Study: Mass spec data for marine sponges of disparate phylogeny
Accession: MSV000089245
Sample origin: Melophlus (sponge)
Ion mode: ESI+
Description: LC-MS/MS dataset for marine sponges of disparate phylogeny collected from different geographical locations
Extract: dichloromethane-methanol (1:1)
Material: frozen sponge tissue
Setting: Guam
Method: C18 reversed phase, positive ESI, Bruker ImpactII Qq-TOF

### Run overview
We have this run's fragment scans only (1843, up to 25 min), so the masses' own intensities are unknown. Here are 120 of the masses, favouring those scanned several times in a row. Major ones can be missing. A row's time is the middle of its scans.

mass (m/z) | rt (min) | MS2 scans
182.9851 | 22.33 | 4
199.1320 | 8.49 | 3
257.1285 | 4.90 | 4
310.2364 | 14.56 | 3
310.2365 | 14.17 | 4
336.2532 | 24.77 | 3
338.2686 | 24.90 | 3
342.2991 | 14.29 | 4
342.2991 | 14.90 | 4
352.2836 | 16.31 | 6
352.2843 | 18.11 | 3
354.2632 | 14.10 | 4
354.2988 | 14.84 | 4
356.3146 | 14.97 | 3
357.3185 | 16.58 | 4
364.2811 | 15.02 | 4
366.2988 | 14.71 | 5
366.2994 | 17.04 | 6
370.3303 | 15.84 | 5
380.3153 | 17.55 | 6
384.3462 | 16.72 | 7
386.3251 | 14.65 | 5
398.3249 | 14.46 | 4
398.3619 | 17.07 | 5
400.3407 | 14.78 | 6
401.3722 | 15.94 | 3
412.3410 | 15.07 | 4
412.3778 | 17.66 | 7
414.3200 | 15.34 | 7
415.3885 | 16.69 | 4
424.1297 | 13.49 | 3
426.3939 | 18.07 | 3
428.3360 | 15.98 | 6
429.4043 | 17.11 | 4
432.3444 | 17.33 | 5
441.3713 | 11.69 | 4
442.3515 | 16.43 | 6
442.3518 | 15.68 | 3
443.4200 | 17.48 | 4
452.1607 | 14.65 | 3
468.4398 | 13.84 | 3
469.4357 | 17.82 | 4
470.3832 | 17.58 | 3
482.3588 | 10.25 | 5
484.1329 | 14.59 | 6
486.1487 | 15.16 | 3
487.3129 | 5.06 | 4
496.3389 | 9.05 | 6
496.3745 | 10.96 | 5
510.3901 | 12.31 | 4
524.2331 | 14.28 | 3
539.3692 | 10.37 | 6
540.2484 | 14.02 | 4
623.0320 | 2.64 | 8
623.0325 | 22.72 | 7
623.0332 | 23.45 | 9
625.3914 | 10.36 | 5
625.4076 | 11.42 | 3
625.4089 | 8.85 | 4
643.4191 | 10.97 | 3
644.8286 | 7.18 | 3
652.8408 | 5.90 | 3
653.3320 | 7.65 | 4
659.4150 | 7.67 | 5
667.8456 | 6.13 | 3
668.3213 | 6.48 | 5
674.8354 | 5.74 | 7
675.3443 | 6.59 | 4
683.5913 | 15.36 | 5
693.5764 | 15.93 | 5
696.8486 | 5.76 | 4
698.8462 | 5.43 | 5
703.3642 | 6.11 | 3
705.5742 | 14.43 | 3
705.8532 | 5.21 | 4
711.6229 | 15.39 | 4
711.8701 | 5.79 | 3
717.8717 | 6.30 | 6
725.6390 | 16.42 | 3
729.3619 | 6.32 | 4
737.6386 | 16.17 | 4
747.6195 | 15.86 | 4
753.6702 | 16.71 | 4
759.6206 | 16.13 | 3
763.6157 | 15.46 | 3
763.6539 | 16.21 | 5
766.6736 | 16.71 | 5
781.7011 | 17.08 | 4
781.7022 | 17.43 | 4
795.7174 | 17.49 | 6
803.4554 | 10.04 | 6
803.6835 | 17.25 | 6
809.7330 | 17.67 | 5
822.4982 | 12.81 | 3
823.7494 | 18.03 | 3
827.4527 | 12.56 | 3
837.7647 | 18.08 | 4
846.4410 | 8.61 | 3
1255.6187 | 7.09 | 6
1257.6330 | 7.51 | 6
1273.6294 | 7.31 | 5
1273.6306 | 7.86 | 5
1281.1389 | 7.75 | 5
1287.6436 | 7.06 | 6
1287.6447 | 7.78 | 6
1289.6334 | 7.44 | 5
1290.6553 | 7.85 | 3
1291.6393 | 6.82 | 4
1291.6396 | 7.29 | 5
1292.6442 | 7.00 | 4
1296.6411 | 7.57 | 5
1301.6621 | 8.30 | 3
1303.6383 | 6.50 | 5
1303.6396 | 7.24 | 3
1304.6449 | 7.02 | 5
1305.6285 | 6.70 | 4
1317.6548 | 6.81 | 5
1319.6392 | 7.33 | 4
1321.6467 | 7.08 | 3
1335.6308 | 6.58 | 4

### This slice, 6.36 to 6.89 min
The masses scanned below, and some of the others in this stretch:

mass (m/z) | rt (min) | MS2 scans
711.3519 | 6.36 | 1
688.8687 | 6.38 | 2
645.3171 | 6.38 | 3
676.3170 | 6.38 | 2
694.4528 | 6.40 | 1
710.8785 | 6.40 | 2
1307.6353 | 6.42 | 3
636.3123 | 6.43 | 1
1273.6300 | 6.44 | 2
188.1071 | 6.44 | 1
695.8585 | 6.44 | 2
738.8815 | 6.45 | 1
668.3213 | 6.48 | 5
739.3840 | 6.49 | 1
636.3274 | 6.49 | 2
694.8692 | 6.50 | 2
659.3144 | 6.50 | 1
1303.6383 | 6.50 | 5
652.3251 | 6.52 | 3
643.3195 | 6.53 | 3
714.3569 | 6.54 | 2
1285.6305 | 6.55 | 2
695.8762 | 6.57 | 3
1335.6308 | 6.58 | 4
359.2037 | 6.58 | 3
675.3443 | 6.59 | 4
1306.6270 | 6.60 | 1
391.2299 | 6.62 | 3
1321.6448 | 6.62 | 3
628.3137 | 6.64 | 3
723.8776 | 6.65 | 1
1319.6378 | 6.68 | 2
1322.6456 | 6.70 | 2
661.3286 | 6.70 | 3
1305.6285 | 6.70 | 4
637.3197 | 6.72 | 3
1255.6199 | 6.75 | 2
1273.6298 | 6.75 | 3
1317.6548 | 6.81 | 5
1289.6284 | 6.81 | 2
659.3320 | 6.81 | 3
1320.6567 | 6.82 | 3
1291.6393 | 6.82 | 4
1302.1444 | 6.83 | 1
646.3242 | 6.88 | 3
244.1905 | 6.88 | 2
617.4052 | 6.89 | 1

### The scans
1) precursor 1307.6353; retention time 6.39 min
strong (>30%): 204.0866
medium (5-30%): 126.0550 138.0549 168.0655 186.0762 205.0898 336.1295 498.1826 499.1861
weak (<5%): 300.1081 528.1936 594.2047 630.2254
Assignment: Assigned ions: 336.1295 C13H22NO9+, 204.0866 C8H14NO5+, 186.0762 C8H12NO4+. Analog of Sarasinoside E (CC(=O)NC1C(OC2COC(OC3CCC4(C)C5CC(O)C6(C)C(=C5CCC4(O)C3(C)C)CCC6C(C)CC(=O)C=C(C)C)C(OC3OC(COC4OCC(O)C(O)C4OC4OC(CO)C(O)C(O)C4O)C(O)C(O)C3NC(C)=O)C2O)OC(CO)C(O)C1O); mass difference +15.9949, +O. Ion C61H99N2O28+, neutral C61H98N2O28. Probably an extra oxygen (hydroxylated or oxidized form); the site is not known.

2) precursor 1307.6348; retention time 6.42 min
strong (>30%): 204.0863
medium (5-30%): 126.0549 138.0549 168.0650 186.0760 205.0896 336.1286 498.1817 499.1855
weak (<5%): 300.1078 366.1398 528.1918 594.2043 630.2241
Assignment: Peaks explained: 336.1286 C13H22NO9+, 204.0863 C8H14NO5+. Tentative composition C61H99N2O28+.

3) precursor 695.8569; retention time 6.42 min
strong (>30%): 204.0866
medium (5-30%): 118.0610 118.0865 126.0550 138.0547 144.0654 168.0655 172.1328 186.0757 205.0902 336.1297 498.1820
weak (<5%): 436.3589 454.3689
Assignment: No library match. No confident formula. By mass alone: 172.1328 C9H18NO2+, 168.0655 C8H10NO3+, 138.0547 C7H8NO2+, 126.0550 C6H8NO2+, 118.0865 C5H12NO2+.

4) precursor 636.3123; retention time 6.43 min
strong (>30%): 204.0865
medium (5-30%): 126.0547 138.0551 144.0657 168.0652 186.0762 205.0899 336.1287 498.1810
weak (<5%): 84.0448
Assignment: Fragment formulas: 204.0865 C8H14NO5+, 186.0762 C8H12NO4+, 138.0551 C7H8NO2+, 126.0547 C6H8NO2+. Tentative composition C31H46N3O11+.

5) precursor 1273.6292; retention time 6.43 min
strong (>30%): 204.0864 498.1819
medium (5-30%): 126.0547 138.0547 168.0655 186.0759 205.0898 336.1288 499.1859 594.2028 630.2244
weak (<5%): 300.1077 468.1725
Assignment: Ion formula C61H97N2O26+; adduct and structure open. Likely class: Organooxygen compounds.

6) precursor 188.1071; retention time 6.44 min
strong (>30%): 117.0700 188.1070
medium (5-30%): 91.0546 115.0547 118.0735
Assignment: Assigned ions: 117.0700 C9H9+, 115.0547 C9H7+, 91.0546 C7H7+. Tentative composition C12H14NO+.

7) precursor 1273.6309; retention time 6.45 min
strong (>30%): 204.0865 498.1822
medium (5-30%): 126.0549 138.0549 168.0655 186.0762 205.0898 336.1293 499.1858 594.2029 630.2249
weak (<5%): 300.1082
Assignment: Assigned ions: 336.1293 C13H22NO9+, 204.0865 C8H14NO5+, 186.0762 C8H12NO4+, 168.0655 C8H10NO3+, 138.0549 C7H8NO2+, 126.0549 C6H8NO2+. Ion formula C61H97N2O26+; adduct and structure open. Likely class: Organooxygen compounds.

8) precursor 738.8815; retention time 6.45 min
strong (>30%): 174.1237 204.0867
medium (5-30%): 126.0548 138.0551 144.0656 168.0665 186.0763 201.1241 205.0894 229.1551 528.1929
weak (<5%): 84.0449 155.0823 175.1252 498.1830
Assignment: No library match. No confident formula. By mass alone: 144.0656 C6H10NO3+, 138.0551 C7H8NO2+, 126.0548 C6H8NO2+.

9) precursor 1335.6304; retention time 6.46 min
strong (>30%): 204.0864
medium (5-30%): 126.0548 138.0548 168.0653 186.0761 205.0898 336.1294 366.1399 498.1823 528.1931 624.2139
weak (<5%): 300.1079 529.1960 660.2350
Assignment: Assigned product ions: 204.0864 C8H14NO5+, 186.0761 C8H12NO4+. Ion formula C62H99N2O29+; adduct and structure open.

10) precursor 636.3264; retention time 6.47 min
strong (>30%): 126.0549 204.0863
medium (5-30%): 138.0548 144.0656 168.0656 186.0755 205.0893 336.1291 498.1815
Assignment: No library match. No confident formula. By mass alone: 168.0656 C8H10NO3+, 144.0656 C6H10NO3+, 138.0548 C7H8NO2+, 126.0549 C6H8NO2+.

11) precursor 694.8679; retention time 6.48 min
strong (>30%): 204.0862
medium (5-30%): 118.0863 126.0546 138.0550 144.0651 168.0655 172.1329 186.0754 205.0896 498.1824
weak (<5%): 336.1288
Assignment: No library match. No confident formula. By mass alone: 172.1329 C9H18NO2+, 168.0655 C8H10NO3+, 138.0550 C7H8NO2+, 126.0546 C6H8NO2+, 118.0863 C5H12NO2+.

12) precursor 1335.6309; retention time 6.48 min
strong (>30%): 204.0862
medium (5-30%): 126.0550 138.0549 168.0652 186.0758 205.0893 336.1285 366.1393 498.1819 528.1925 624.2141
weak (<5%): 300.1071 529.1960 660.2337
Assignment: Ion formula C62H99N2O29+; adduct and structure open. Likely class: Steroids and steroid derivatives.

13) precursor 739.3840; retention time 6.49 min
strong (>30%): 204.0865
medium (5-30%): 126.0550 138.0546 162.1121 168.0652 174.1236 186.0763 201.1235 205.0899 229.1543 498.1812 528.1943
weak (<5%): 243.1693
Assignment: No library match. No confident formula. By mass alone: 168.0652 C8H10NO3+, 162.1121 C7H16NO3+, 138.0546 C7H8NO2+, 126.0550 C6H8NO2+.

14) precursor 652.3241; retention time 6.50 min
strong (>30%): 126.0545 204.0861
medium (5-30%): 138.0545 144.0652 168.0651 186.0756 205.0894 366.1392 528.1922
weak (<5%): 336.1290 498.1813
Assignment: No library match. No confident formula. By mass alone: 168.0651 C8H10NO3+, 144.0652 C6H10NO3+, 138.0545 C7H8NO2+, 126.0545 C6H8NO2+.

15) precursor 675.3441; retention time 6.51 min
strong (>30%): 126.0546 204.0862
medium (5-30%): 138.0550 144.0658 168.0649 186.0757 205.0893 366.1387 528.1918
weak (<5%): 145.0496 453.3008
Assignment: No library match. No confident formula. By mass alone: 144.0658 C6H10NO3+, 138.0550 C7H8NO2+, 126.0546 C6H8NO2+.

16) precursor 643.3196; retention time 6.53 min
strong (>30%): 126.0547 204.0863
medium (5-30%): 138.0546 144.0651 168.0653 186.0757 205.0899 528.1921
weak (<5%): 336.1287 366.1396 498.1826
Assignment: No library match. No confident formula. By mass alone: 168.0653 C8H10NO3+, 144.0651 C6H10NO3+, 138.0546 C7H8NO2+, 126.0547 C6H8NO2+.

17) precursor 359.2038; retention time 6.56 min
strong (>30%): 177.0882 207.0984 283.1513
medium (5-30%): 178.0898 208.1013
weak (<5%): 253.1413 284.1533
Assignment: Ion formula C14H27N6O5+; adduct and structure open. Likely class: Organonitrogen compounds.

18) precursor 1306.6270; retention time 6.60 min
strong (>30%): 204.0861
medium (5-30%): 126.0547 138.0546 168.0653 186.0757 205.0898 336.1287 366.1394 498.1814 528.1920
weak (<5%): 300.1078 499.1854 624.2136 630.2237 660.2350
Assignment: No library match. No confident formula. By mass alone: 168.0653 C8H10NO3+, 138.0546 C7H8NO2+, 126.0547 C6H8NO2+.

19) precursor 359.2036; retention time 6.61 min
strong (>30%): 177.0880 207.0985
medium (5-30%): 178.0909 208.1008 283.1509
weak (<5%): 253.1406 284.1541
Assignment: Assigned ions: 283.1509 C11H19N6O3+, 177.0880 C7H9N6+. Ion formula C14H27N6O5+; adduct and structure open. Likely class: Organonitrogen compounds.

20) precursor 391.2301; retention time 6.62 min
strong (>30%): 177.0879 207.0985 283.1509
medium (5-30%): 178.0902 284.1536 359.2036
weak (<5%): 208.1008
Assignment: Losses: CH4O (methanol) to 359.2036. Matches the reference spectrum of Hexa(methoxymethyl)melamine. Formula C15H30N6O6, ion [M+H]+, structure COCN(COC)c1nc(N(COC)COC)nc(N(COC)COC)n1. Class: Organic nitrogen compounds > Organonitrogen compounds.

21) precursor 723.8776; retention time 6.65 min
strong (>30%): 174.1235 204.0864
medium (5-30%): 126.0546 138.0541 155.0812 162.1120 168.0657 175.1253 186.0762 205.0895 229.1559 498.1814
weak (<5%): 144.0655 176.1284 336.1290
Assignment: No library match. No confident formula. By mass alone: 168.0657 C8H10NO3+, 162.1120 C7H16NO3+, 155.0812 C7H11N2O2+, 126.0546 C6H8NO2+.

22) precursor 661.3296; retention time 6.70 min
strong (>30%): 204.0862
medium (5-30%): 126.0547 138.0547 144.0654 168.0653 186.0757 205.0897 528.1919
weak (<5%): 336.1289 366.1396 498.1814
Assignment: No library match. No confident formula. By mass alone: 168.0653 C8H10NO3+, 144.0654 C6H10NO3+, 138.0547 C7H8NO2+, 126.0547 C6H8NO2+.

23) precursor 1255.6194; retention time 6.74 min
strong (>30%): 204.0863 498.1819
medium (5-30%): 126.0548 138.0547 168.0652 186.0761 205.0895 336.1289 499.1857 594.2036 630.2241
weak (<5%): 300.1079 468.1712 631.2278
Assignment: Fragment formulas: 336.1289 C13H22NO9+, 204.0863 C8H14NO5+, 186.0761 C8H12NO4+, 168.0652 C8H10NO3+. Tentatively Sarasinoside M2, CC(=O)NC1C(OC2COC(OC3CCC4(C)C5=CCC6(C)C(=C(CCC4C3(C)C)O5)CCC6C(C)CC(=O)C=C(C)C)C(OC3OC(COC4OCC(O)C(O)C4OC4OC(CO)C(O)C(O)C4O)C(O)C(O)C3NC(C)=O)C2O)OC(CO)C(O)C1O or a related isomer (C61H96N2O26, [M+H-H2O]+).

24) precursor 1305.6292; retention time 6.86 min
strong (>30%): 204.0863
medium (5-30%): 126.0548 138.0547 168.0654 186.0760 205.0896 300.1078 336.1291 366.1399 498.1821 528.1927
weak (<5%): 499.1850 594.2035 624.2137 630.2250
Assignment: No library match. No confident formula. By mass alone: 168.0654 C8H10NO3+, 138.0547 C7H8NO2+, 126.0548 C6H8NO2+.

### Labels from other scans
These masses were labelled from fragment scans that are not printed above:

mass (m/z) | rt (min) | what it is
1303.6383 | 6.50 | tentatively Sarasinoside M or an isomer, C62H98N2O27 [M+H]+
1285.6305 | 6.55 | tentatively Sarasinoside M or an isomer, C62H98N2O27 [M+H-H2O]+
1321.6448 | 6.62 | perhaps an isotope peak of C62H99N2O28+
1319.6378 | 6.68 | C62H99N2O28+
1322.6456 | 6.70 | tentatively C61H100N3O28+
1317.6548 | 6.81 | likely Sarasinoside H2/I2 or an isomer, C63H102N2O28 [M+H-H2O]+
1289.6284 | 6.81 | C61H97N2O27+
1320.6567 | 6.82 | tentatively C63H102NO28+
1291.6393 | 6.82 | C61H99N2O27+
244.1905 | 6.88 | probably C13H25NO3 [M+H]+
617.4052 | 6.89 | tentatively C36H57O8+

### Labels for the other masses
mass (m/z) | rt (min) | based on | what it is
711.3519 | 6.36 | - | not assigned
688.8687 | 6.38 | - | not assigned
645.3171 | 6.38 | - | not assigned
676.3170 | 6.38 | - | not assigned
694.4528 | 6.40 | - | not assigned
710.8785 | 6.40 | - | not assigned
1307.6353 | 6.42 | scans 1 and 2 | C61H99N2O28+
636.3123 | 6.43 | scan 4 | tentatively C31H46N3O11+
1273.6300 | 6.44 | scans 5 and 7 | C61H97N2O26+
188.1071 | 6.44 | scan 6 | tentatively C12H14NO+
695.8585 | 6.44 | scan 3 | not assigned
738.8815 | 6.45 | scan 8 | not assigned
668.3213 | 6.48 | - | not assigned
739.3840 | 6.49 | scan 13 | not assigned
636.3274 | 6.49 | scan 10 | not assigned
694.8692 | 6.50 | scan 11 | not assigned
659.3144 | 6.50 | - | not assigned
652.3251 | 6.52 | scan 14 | not assigned
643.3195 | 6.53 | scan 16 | not assigned
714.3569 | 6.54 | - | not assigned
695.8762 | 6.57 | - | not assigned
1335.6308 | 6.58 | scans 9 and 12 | C62H99N2O29+
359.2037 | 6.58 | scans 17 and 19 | C14H27N6O5+
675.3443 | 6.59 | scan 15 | not assigned
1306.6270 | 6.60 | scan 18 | not assigned
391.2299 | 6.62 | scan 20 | putatively Hexa(methoxymethyl)melamine, C15H30N6O6 [M+H]+, usually a lab contaminant
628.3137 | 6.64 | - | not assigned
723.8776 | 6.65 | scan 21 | not assigned
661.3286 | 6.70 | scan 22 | not assigned
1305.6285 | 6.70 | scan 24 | not assigned
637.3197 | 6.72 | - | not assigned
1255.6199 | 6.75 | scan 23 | tentatively Sarasinoside M2 or an isomer, C61H96N2O26 [M+H-H2O]+
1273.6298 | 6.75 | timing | probably [M+H]+ of the molecule that gives 1255.6199 (tentatively Sarasinoside M2 or an isomer)
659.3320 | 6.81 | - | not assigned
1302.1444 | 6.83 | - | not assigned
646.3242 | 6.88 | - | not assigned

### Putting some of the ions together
- At 6.75 min, 2 masses probably come from one molecule, tentatively Sarasinoside M2 or an isomer (C61H96N2O26): 1255.6199 [M+H-H2O]+ and 1273.6298 [M+H]+.